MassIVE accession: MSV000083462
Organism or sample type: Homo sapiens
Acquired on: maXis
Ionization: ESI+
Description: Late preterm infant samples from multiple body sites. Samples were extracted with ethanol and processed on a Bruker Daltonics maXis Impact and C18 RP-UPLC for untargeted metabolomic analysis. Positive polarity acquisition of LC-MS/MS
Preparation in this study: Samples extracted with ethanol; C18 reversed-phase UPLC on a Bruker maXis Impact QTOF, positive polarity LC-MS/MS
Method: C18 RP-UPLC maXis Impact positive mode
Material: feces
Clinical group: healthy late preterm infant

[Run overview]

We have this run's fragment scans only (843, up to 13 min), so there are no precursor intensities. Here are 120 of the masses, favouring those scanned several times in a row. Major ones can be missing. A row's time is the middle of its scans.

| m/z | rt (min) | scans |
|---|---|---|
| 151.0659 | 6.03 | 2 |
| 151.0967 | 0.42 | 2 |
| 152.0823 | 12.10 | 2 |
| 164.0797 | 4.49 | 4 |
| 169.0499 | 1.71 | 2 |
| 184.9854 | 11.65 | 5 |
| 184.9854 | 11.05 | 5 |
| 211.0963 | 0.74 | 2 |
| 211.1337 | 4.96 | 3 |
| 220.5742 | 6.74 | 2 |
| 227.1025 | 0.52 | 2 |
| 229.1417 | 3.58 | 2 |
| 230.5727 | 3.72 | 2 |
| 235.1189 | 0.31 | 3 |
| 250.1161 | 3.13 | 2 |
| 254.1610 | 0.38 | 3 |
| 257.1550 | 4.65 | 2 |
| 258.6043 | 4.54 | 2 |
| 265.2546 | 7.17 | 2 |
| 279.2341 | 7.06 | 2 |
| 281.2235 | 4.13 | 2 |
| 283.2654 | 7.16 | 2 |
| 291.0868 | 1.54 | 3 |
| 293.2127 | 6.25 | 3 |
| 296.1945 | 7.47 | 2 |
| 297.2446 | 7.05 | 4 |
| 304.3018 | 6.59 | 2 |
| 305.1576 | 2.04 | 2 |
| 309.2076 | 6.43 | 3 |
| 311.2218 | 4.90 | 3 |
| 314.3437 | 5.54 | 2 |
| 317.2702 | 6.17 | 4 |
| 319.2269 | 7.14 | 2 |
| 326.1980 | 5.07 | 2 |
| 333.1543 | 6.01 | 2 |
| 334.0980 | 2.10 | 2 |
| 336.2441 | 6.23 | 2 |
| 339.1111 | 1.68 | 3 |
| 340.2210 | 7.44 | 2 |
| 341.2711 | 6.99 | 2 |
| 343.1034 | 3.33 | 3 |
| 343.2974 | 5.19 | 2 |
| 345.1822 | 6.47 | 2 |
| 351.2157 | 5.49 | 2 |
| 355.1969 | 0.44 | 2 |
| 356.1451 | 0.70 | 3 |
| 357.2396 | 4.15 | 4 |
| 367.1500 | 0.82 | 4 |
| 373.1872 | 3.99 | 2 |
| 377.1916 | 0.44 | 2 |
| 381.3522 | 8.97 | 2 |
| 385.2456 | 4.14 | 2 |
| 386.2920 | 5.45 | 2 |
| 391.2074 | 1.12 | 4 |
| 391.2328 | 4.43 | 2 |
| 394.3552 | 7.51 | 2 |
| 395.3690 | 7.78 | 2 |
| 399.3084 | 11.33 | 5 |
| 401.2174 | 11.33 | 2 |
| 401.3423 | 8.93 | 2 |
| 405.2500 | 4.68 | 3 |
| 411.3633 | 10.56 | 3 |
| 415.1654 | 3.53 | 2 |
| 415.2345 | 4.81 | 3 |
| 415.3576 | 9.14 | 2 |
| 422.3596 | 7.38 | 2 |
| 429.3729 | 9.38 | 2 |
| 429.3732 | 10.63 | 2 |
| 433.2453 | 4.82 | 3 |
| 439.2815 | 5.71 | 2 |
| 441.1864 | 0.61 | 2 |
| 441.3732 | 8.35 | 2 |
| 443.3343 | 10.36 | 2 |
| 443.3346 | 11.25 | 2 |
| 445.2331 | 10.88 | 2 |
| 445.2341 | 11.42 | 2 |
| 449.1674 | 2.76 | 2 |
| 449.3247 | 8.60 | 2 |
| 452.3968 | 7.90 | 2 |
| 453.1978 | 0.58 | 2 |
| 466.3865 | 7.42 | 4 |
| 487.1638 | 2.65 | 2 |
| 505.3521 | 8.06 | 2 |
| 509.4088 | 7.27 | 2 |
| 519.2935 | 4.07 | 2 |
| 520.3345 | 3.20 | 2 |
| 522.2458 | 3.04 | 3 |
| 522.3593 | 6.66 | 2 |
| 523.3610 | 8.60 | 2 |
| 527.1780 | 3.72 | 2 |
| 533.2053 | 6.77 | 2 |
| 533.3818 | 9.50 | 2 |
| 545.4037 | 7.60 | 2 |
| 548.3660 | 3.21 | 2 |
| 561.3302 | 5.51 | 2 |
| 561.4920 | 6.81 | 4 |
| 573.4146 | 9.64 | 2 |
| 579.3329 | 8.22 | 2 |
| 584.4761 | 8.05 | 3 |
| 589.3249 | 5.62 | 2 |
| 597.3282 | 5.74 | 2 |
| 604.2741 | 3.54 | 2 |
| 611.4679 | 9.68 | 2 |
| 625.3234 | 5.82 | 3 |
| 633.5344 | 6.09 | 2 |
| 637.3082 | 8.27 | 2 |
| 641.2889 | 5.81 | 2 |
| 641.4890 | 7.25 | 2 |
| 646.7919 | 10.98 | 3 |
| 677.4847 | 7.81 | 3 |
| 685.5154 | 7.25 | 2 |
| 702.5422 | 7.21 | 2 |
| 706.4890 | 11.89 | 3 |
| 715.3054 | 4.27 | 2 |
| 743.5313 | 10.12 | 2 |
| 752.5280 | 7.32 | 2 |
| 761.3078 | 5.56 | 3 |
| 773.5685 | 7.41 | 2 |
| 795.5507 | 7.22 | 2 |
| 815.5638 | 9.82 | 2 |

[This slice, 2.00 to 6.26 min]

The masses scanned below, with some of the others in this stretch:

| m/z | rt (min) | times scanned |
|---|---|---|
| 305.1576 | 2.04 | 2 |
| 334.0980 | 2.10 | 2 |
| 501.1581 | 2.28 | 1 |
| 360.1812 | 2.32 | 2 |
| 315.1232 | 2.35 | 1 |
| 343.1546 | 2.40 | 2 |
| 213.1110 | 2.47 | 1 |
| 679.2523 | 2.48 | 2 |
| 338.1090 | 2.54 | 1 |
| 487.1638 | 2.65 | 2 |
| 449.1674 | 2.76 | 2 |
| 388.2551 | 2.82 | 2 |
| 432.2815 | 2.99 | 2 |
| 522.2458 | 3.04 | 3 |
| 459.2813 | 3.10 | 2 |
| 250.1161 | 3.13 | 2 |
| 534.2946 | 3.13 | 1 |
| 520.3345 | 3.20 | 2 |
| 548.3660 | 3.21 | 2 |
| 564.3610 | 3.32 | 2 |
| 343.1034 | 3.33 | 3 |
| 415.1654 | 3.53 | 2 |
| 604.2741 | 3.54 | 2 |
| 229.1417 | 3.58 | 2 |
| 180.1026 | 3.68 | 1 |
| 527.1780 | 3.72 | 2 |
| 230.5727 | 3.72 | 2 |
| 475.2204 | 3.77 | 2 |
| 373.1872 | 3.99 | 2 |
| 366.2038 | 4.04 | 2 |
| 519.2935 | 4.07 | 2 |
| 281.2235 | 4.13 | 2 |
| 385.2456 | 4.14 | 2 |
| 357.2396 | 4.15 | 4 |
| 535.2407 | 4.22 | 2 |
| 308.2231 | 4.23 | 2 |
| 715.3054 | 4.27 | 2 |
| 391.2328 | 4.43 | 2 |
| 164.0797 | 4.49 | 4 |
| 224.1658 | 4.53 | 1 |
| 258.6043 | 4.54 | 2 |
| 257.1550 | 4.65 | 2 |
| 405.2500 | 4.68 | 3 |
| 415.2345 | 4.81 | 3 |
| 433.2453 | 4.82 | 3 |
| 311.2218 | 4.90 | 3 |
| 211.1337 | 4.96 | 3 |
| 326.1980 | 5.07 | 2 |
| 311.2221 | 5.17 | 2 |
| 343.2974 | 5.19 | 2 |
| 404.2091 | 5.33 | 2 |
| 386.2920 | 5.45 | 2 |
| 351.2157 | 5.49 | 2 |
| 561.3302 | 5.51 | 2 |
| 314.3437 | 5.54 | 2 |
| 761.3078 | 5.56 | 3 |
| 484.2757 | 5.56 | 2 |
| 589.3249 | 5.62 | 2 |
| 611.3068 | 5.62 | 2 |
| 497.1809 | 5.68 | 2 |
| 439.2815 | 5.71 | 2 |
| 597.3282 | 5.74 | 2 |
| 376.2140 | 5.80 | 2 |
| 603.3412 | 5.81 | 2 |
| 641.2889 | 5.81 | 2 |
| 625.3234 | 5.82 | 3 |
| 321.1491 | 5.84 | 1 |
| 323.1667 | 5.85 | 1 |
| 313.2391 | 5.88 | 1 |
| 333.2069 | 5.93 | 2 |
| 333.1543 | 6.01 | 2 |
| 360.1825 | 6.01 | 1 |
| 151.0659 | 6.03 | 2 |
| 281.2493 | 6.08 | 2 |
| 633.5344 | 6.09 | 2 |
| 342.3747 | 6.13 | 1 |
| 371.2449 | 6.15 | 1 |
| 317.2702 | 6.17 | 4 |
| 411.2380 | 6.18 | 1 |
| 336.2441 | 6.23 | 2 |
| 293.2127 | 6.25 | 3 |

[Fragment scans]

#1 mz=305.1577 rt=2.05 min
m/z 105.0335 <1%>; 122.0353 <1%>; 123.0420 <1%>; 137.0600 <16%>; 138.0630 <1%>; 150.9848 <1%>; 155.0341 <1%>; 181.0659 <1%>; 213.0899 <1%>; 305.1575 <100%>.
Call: Likely Hexaethylene glycol, OCCOCCOCCOCCOCCOCCO (C12H26O7, [M+Na]+). Another ion of the same compound would help confirm this.
Annotated peaks: m/z 305.1575 C12H26NaO7+ (precursor); m/z 137.0600 C8H9O2+; m/z 105.0335 C7H5O+

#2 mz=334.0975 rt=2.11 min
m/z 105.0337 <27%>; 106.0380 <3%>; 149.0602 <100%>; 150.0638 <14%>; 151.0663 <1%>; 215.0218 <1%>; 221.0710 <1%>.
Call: No confident match or formula.

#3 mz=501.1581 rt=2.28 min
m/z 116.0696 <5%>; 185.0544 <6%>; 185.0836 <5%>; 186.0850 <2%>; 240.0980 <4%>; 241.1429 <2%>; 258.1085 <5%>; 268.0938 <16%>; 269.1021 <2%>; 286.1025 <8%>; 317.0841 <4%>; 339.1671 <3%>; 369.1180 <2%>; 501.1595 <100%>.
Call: Ion formula probably C20H30NaO13+. A better scan would help confirm this.
Annotated peaks: m/z 501.1595 C20H30NaO13+ (precursor); m/z 369.1180 C15H22NaO9+; m/z 339.1671 C14H27O9+; m/z 317.0841 C11H18NaO9+
Possible structures for C20H30O13 [M+Na]+ (probability): Kelampayoside A, COc1cc(OC2OC(COC3OCC(O)(CO)C3O)C(O)C(O)C2O)cc(OC)c1OC (0.10); other (0.90)

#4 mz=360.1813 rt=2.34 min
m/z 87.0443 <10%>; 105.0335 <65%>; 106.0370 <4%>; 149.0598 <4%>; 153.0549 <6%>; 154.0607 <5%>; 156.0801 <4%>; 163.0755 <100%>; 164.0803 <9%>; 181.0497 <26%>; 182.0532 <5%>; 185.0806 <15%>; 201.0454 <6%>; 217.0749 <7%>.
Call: [M+NH4]+ of C20H22O5; best candidate, uncertain: Di(propylene glycol) dibenzoate, CC(COCC(C)OC(=O)c1ccccc1)OC(=O)c1ccccc1.
Annotated peaks: m/z 185.0806 C9H13O4+; m/z 181.0497 C9H9O4+; m/z 163.0755 C10H11O2+; m/z 156.0801 C11H10N+; m/z 153.0549 C8H9O3+; m/z 105.0335 C7H5O+; m/z 87.0443 C4H7O2+
Possible structures for C20H22O5 [M+NH4]+ (probability): Di(propylene glycol) dibenzoate, CC(COCC(C)OC(=O)c1ccccc1)OC(=O)c1ccccc1 (0.59); 3-(3-benzoyloxypropoxy)propyl benzoate, O=C(OCCCOCCCOC(=O)c1ccccc1)c1ccccc1 (0.11); 2-(2-benzoyloxypropoxy)propyl benzoate, CC(COC(=O)c1ccccc1)OCC(C)OC(=O)c1ccccc1 (0.11); other (0.19)

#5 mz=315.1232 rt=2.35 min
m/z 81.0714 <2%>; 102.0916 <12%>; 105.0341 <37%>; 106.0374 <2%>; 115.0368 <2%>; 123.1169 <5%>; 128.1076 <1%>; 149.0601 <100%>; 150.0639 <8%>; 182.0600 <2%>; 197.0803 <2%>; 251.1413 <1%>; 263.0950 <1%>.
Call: [M+H]+ of C18H18O5; best candidate, uncertain: Diethylene glycol dibenzoate, O=C(OCCOCCOC(=O)c1ccccc1)c1ccccc1.
Annotated peaks: m/z 149.0601 C9H9O2+; m/z 105.0341 C7H5O+
Possible structures for C18H18O5 [M+H]+ (probability): Diethylene glycol dibenzoate, O=C(OCCOCCOC(=O)c1ccccc1)c1ccccc1 (0.55); other (0.45)

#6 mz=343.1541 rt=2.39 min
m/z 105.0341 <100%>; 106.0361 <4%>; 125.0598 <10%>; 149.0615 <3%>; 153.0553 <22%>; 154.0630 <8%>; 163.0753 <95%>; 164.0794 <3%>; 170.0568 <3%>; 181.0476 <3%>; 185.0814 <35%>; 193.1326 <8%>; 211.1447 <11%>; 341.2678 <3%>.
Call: Likely formula C20H22O5 ([M+H]+, ion C20H23O5+).
Annotated peaks: m/z 185.0814 C9H13O4+; m/z 163.0753 C10H11O2+; m/z 153.0553 C8H9O3+; m/z 125.0598 C7H9O2+; m/z 105.0341 C7H5O+

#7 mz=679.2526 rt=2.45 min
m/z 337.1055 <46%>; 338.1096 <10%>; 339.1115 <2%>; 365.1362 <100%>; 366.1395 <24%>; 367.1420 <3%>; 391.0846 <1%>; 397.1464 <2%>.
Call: Candidate ion formulas, none certain: C40H39O10+ 0.12.

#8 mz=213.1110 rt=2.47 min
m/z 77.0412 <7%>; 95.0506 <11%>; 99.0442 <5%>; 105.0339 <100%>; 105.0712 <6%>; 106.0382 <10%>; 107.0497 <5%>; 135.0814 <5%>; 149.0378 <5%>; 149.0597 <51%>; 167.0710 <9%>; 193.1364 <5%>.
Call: Likely formula C11H16O4 ([M+H]+, ion C11H17O4+). A better scan would help confirm this.
Annotated peaks: m/z 167.0710 C9H11O3+ loss of C2H6O; m/z 149.0597 C9H9O2+; m/z 135.0814 C9H11O+ loss of C2H6O3; m/z 107.0497 C7H7O+; m/z 105.0712 C8H9+; m/z 105.0339 C7H5O+; m/z 99.0442 C5H7O2+; m/z 95.0506 C6H7O+
Possible structures for C11H16O4 [M+H]+ (probability): 4-(3-hydroxypropyl)-2,6-dimethoxyphenol, COc1cc(CCCO)cc(OC)c1O (0.10); 2-[2-hydroxyethoxy(phenyl)methoxy]ethanol, OCCOC(OCCO)c1ccccc1 (0.03); other (0.87)

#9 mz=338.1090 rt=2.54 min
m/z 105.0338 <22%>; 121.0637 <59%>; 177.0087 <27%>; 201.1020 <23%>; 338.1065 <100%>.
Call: [M+Na]+ of C18H18O5; best candidate, uncertain: Diethylene glycol dibenzoate, O=C(OCCOCCOC(=O)c1ccccc1)c1ccccc1. What was isolated is the M+1 isotope of that ion.

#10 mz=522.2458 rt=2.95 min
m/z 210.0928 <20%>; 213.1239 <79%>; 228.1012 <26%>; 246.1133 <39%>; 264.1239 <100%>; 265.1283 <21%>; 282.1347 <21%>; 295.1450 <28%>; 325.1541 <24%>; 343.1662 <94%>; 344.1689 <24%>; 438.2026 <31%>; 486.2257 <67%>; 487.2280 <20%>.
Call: Likely formula C25H35N3O9 ([M+H]+, ion C25H36N3O9+). Class: Carboxylic acids and derivatives.
Annotated peaks: m/z 486.2257 C25H32N3O7+ loss of 2 H2O; m/z 438.2026 C24H28N3O5+; m/z 343.1662 C19H23N2O4+; m/z 295.1450 C18H19N2O2+; m/z 282.1347 C14H20NO5+; m/z 264.1239 C14H18NO4+; m/z 246.1133 C14H16NO3+; m/z 213.1239 C10H17N2O3+; m/z 210.0928 C14H12NO+
Possible structures for C25H35N3O9 [M+H]+ (probability): O=C(CNC(Cc1ccccc1)C(=O)N1CCCC1C(=O)N1CCCC1C(=O)O)C(O)C(O)C(O)CO (in silico) (0.14); O=C(O)C1CCCN1C(=O)C1CCCN1C(=O)C(Cc1ccccc1)NCC1(O)OC(CO)C(O)C1O (in silico) (0.04); other (0.82)

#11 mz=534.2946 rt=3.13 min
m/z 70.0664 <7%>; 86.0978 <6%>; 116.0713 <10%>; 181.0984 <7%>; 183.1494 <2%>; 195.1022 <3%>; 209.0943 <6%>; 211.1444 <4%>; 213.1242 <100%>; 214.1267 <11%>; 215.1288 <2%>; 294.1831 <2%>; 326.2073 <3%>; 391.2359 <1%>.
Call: Likely formula C26H39N5O7 ([M+H]+, ion C26H40N5O7+).
Annotated peaks: m/z 213.1242 C10H17N2O3+; m/z 209.0943 C10H13N2O3+; m/z 181.0984 C9H13N2O2+; m/z 116.0713 C5H10NO2+; m/z 86.0978 C5H12N+; m/z 70.0664 C4H8N+

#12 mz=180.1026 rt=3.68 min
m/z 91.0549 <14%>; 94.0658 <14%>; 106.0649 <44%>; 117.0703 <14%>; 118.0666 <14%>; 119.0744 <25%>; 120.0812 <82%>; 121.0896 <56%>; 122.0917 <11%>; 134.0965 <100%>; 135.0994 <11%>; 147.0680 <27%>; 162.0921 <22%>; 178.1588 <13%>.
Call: Likely formula C10H13NO2 ([M+H]+, ion C10H14NO2+).
Annotated peaks: m/z 162.0921 C10H12NO+ loss of H2O; m/z 134.0965 C9H12N+ loss of CH2O2; m/z 120.0812 C8H10N+ loss of C2H4O2; m/z 118.0666 C8H8N+ loss of C2H6O2; m/z 117.0703 C9H9+ loss of CH5NO2; m/z 106.0649 C7H8N+ loss of C3H6O2; m/z 94.0658 C6H8N+ loss of C4H6O2; m/z 91.0549 C7H7+ loss of C3H7NO2

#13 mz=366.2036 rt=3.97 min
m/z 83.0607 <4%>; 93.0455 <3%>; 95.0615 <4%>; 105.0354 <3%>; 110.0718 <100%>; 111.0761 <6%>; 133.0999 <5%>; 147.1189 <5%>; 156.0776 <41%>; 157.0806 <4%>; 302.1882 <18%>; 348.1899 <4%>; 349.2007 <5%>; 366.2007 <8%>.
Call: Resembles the [M+H]+ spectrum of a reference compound (CCCCCCCCCC(=O)N=C(Cc1c[nH]cn1)C(=O)O, m/z 308.1969); the precursor differs by +C2H2O2. (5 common, 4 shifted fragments) So [M+H]+ of C18H27N3O5. Treat the relationship as a lead only.
Annotated peaks: m/z 366.2007 C18H28N3O5+ (precursor); m/z 348.1899 C18H26N3O4+ loss of H2O; m/z 156.0776 C6H10N3O2+; m/z 110.0718 C5H8N3+; m/z 95.0615 C5H7N2+; m/z 93.0455 C5H5N2+; m/z 83.0607 C4H7N2+

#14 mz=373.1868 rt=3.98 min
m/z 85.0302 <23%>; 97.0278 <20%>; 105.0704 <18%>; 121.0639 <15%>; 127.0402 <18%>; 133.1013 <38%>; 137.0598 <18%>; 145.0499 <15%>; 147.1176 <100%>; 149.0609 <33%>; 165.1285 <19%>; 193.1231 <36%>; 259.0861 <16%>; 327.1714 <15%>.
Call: The ion is C18H29O8+.
Annotated peaks: m/z 193.1231 C12H17O2+; m/z 165.1285 C11H17O+; m/z 149.0609 C9H9O2+; m/z 147.1176 C11H15+; m/z 145.0499 C6H9O4+; m/z 137.0598 C8H9O2+; m/z 133.1013 C10H13+; m/z 127.0402 C6H7O3+; m/z 121.0639 C8H9O+; m/z 105.0704 C8H9+; m/z 97.0278 C5H5O2+; m/z 85.0302 C4H5O2+

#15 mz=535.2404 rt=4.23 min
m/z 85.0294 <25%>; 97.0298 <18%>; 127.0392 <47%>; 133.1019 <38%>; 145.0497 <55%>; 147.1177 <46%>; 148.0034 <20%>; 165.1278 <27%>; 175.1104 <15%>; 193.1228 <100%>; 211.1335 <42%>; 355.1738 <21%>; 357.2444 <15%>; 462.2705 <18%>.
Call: The ion is C24H39O13+.
Annotated peaks: m/z 355.1738 C18H27O7+; m/z 211.1335 C12H19O3+; m/z 193.1228 C12H17O2+; m/z 165.1278 C11H17O+; m/z 147.1177 C11H15+; m/z 145.0497 C6H9O4+; m/z 133.1019 C10H13+; m/z 127.0392 C6H7O3+; m/z 97.0298 C5H5O2+; m/z 85.0294 C4H5O2+

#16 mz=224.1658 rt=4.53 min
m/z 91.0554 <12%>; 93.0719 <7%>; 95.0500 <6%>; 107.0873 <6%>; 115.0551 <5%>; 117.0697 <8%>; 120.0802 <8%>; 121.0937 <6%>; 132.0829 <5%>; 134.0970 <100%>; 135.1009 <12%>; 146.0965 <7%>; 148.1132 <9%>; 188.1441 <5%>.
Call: Likely formula C13H21NO2 ([M+H]+, ion C13H22NO2+).
Annotated peaks: m/z 188.1441 C13H18N+ loss of 2 H2O; m/z 148.1132 C10H14N+ loss of C3H8O2; m/z 146.0965 C10H12N+; m/z 134.0970 C9H12N+ loss of C4H10O2; m/z 120.0802 C8H10N+; m/z 117.0697 C9H9+; m/z 115.0551 C9H7+; m/z 107.0873 C8H11+; m/z 95.0500 C6H7O+; m/z 93.0719 C7H9+; m/z 91.0554 C7H7+

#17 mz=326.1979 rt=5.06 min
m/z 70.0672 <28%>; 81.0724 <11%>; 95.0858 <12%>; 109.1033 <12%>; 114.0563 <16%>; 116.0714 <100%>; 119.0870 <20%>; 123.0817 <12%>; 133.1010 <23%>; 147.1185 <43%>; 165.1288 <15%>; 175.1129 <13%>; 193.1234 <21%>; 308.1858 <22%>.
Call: Likely formula C17H27NO5 ([M+H]+, ion C17H28NO5+). Class: Carboxylic acids and derivatives.
Annotated peaks: m/z 308.1858 C17H26NO4+ loss of H2O; m/z 193.1234 C12H17O2+; m/z 175.1129 C12H15O+; m/z 165.1288 C11H17O+; m/z 147.1185 C11H15+; m/z 133.1010 C10H13+; m/z 123.0817 C8H11O+; m/z 119.0870 C9H11+; m/z 116.0714 C5H10NO2+; m/z 114.0563 C5H8NO2+; m/z 109.1033 C8H13+; m/z 95.0858 C7H11+

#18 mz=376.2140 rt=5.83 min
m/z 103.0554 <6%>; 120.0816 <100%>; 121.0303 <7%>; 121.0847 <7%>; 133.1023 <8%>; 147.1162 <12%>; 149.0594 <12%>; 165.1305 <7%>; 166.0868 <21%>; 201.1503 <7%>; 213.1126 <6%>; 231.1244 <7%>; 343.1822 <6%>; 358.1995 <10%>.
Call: Likely formula C21H29NO5 ([M+H]+, ion C21H30NO5+). Class: Carboxylic acids and derivatives.
Annotated peaks: m/z 358.1995 C21H28NO4+ loss of H2O; m/z 231.1244 C11H19O5+; m/z 213.1126 C11H17O4+; m/z 201.1503 C11H21O3+; m/z 166.0868 C9H12NO2+; m/z 149.0594 C9H9O2+; m/z 147.1162 C11H15+; m/z 133.1023 C10H13+; m/z 121.0303 C7H5O2+; m/z 120.0816 C8H10N+; m/z 103.0554 C8H7+

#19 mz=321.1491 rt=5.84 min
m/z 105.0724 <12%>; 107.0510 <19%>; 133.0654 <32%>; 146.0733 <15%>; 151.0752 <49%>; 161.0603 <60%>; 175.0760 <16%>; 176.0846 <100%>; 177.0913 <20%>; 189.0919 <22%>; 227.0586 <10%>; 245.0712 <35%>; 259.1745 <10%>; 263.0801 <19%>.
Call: Likely calcium adduct ion: CaC12H27NO6+.

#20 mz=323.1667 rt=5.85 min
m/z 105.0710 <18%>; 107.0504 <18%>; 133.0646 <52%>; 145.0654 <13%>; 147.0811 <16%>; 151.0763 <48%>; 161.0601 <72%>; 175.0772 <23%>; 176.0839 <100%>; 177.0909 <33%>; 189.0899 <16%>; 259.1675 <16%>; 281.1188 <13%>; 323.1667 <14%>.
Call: The ion is C21H23O3+.
Annotated peaks: m/z 323.1667 C21H23O3+ (precursor); m/z 281.1188 C18H17O3+ loss of C3H6; m/z 189.0899 C12H13O2+; m/z 177.0909 C11H13O2+; m/z 175.0772 C11H11O2+; m/z 161.0601 C10H9O2+; m/z 151.0763 C9H11O2+; m/z 147.0811 C10H11O+; m/z 145.0654 C10H9O+; m/z 133.0646 C9H9O+; m/z 107.0504 C7H7O+; m/z 105.0710 C8H9+

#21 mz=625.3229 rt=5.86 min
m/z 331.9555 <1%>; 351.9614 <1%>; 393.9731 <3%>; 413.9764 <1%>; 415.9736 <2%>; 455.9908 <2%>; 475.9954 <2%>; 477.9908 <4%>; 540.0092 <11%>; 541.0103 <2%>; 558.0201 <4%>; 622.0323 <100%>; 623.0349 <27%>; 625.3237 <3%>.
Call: Ion formula probably C30H50NaO12+. A better scan would help confirm this. Some main peaks are unassigned, so the spectrum may be mixed.

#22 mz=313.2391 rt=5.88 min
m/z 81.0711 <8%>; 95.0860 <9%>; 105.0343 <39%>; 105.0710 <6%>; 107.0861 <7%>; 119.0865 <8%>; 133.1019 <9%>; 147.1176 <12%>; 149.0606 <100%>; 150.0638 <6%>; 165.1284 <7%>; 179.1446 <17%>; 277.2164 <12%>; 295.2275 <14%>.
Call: The ion is C18H33O4+. A better scan would help confirm this.
Annotated peaks: m/z 295.2275 C18H31O3+ loss of H2O; m/z 277.2164 C18H29O2+ loss of 2 H2O; m/z 179.1446 C12H19O+; m/z 165.1284 C11H17O+; m/z 149.0606 C9H9O2+; m/z 147.1176 C11H15+; m/z 133.1019 C10H13+; m/z 119.0865 C9H11+; m/z 107.0861 C8H11+; m/z 105.0710 C8H9+; m/z 105.0343 C7H5O+; m/z 95.0860 C7H11+; m/z 81.0711 C6H9+

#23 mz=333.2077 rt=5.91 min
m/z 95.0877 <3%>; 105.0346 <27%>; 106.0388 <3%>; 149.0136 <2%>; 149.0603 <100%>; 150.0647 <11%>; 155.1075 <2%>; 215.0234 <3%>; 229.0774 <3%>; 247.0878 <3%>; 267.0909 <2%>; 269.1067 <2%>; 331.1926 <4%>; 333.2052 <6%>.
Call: Ion formula probably C18H30NaO4+. Another ion of the same compound would help confirm this.
Annotated peaks: m/z 333.2052 C18H30NaO4+ (precursor); m/z 149.0603 C9H9O2+; m/z 105.0346 C7H5O+

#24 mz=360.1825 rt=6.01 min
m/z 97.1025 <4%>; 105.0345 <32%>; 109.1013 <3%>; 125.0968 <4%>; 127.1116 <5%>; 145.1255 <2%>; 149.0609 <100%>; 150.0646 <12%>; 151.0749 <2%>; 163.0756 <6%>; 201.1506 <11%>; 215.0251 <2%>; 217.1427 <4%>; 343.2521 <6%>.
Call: Ion formula probably C20H26NO5+.
Annotated peaks: m/z 201.1506 C11H21O3+; m/z 163.0756 C10H11O2+; m/z 149.0609 C9H9O2+; m/z 127.1116 C8H15O+; m/z 105.0345 C7H5O+

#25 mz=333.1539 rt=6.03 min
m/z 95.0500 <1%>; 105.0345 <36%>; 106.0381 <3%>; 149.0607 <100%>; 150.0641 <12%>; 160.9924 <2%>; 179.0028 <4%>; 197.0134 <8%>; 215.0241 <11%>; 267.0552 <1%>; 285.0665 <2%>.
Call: [M+NH4]+ of C18H18O5; best candidate, uncertain: Diethylene glycol dibenzoate, O=C(OCCOCCOC(=O)c1ccccc1)c1ccccc1. What was isolated is the M+1 isotope of that ion.

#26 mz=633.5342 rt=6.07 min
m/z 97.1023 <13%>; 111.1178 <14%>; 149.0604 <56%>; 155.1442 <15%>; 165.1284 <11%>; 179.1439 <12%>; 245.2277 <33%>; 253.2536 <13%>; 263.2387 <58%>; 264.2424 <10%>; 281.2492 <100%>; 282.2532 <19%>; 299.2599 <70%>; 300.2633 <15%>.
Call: Ion formula probably C36H73O8+. A better scan would help confirm this.
Annotated peaks: m/z 299.2599 C18H35O3+; m/z 281.2492 C18H33O2+; m/z 263.2387 C18H31O+; m/z 253.2536 C17H33O+; m/z 245.2277 C18H29+; m/z 179.1439 C12H19O+; m/z 165.1284 C11H17O+; m/z 155.1442 C10H19O+; m/z 149.0604 C9H9O2+; m/z 111.1178 C8H15+; m/z 97.1023 C7H13+

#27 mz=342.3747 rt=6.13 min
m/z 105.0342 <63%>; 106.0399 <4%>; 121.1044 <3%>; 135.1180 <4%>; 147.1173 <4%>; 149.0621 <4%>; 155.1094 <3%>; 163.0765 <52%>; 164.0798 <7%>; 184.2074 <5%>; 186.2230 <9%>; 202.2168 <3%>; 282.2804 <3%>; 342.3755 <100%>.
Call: Likely formula C22H48NO ([M]+, ion C22H48NO+).

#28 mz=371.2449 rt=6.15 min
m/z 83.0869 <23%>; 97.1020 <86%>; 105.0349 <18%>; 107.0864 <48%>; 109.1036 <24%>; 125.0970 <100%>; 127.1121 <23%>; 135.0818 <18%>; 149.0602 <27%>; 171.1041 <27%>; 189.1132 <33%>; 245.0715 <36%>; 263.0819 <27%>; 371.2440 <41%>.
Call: Candidate ion formulas, none certain: C20H35O6+ 0.37. Fragments with one fitting formula: 107.0864 C8H11+, 97.1020 C7H13+, 83.0869 C6H11+.

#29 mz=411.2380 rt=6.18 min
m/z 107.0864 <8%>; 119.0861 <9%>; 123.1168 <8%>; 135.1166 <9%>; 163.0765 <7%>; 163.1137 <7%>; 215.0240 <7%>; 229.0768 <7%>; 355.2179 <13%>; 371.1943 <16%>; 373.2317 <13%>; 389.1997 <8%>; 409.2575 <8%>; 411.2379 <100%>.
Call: The ion is C20H36NaO7+. Another ion of the same compound would help confirm this.

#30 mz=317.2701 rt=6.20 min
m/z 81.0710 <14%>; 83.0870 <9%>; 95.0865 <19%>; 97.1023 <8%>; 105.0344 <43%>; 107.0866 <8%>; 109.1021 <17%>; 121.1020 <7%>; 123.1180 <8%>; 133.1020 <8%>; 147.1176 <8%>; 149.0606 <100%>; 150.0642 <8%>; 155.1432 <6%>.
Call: Likely formula C18H36O4 ([M+H]+, ion C18H37O4+).

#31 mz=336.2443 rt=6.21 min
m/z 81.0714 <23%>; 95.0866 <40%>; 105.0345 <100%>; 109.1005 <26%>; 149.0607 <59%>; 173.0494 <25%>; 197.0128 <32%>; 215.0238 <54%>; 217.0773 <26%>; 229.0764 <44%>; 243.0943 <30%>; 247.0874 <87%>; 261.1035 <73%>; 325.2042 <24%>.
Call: Likely calcium adduct ion: CaC15H38NO4+.

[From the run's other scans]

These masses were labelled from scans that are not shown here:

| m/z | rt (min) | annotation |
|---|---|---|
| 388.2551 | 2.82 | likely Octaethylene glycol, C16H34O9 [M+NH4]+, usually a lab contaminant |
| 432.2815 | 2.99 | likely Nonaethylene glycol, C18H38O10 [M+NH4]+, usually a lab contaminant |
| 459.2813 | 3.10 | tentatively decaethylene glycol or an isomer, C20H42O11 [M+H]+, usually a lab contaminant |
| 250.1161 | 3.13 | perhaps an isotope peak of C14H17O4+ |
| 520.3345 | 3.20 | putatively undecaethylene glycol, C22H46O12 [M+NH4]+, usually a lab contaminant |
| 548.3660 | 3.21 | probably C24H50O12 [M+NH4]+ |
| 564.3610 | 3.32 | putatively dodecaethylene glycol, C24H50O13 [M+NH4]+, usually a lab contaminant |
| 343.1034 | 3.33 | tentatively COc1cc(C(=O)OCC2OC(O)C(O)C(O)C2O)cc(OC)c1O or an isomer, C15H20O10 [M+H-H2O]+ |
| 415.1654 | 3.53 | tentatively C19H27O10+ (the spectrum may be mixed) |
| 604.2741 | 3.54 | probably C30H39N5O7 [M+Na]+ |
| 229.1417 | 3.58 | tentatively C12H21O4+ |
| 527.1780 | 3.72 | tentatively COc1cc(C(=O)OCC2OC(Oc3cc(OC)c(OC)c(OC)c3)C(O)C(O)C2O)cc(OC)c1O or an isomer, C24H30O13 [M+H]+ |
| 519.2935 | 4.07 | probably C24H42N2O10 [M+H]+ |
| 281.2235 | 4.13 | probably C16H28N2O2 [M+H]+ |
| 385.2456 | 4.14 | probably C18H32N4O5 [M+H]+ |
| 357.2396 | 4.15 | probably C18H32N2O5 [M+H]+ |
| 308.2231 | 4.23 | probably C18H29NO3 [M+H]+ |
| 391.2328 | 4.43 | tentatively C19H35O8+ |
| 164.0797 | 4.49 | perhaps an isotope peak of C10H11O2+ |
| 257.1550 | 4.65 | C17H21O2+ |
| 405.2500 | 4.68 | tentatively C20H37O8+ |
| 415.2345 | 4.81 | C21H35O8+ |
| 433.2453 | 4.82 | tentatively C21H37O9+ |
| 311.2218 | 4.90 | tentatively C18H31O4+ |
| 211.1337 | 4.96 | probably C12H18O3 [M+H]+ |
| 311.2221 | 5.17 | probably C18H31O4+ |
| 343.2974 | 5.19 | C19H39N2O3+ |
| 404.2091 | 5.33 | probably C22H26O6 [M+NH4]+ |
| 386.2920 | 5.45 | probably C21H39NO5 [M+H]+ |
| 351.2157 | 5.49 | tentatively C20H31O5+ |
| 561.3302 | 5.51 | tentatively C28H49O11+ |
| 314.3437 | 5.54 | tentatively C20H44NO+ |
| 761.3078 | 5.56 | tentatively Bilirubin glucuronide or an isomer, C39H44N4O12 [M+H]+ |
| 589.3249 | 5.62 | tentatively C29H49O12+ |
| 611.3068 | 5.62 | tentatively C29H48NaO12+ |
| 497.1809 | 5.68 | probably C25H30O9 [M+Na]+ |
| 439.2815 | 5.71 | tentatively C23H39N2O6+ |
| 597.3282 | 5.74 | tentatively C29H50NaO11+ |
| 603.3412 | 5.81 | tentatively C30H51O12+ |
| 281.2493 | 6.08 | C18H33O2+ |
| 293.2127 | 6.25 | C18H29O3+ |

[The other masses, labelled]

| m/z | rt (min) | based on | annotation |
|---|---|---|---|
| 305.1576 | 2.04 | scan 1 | likely Hexaethylene glycol, C12H26O7 [M+Na]+, usually a lab contaminant |
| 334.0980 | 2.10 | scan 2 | unlabelled |
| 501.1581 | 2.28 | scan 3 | tentatively C20H30NaO13+ |
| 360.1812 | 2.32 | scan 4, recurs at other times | tentatively Di(propylene glycol) dibenzoate, C20H22O5 [M+NH4]+, usually a lab contaminant (perhaps background, or a peak's tail) |
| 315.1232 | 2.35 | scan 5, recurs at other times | tentatively Diethylene glycol dibenzoate, C18H18O5 [M+H]+, usually a lab contaminant (perhaps background, or a peak's tail) |
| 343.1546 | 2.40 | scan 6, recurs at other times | probably C20H22O5 [M+H]+ (perhaps background, or a peak's tail) |
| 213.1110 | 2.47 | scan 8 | probably C11H16O4 [M+H]+ |
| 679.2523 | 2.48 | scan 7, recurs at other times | unlabelled (perhaps background, or a peak's tail) |
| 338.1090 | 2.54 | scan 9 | perhaps an isotope peak of C18H18NaO5+ |
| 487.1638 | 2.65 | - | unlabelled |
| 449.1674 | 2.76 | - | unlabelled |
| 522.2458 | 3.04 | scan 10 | probably C25H35N3O9 [M+H]+ |
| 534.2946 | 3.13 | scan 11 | probably C26H39N5O7 [M+H]+ |
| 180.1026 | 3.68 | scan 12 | probably C10H13NO2 [M+H]+ |
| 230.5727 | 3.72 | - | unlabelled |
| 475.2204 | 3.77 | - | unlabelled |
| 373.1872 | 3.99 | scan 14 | C18H29O8+ |
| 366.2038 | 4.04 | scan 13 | probably C18H27N3O5 [M+H]+ |
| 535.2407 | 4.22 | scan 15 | C24H39O13+ |
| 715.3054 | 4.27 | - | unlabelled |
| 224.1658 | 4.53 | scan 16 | probably C13H21NO2 [M+H]+ |
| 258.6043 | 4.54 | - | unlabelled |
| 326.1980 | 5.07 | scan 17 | probably C17H27NO5 [M+H]+ |
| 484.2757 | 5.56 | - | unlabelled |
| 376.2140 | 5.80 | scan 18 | probably C21H29NO5 [M+H]+ |
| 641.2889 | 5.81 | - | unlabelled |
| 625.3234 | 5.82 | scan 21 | tentatively C30H50NaO12+ (the spectrum may be mixed) |
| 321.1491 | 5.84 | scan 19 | probably a calcium adduct ion |
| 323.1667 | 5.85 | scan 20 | C21H23O3+ |
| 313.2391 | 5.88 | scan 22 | probably C18H33O4+ |
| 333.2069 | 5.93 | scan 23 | tentatively C18H30NaO4+ |
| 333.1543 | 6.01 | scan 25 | perhaps an isotope peak of C18H22NO5+ |
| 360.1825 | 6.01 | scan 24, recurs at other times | tentatively C20H26NO5+ (perhaps background, or a peak's tail) |
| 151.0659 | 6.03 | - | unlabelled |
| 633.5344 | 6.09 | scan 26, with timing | probably [2M+H]+ of the molecule that gives 317.2702 (C18H36O4) |
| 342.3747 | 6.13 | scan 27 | probably C22H48NO [M]+ |
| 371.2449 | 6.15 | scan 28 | unlabelled |
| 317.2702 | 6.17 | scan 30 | probably C18H36O4 [M+H]+ |
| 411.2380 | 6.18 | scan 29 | probably C20H36NaO7+ |
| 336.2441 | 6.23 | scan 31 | probably a calcium adduct ion |

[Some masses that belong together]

- At 6.17 min, 2 masses probably come from one molecule, C18H36O4: 317.2702 [M+H]+ and 633.5344 [2M+H]+.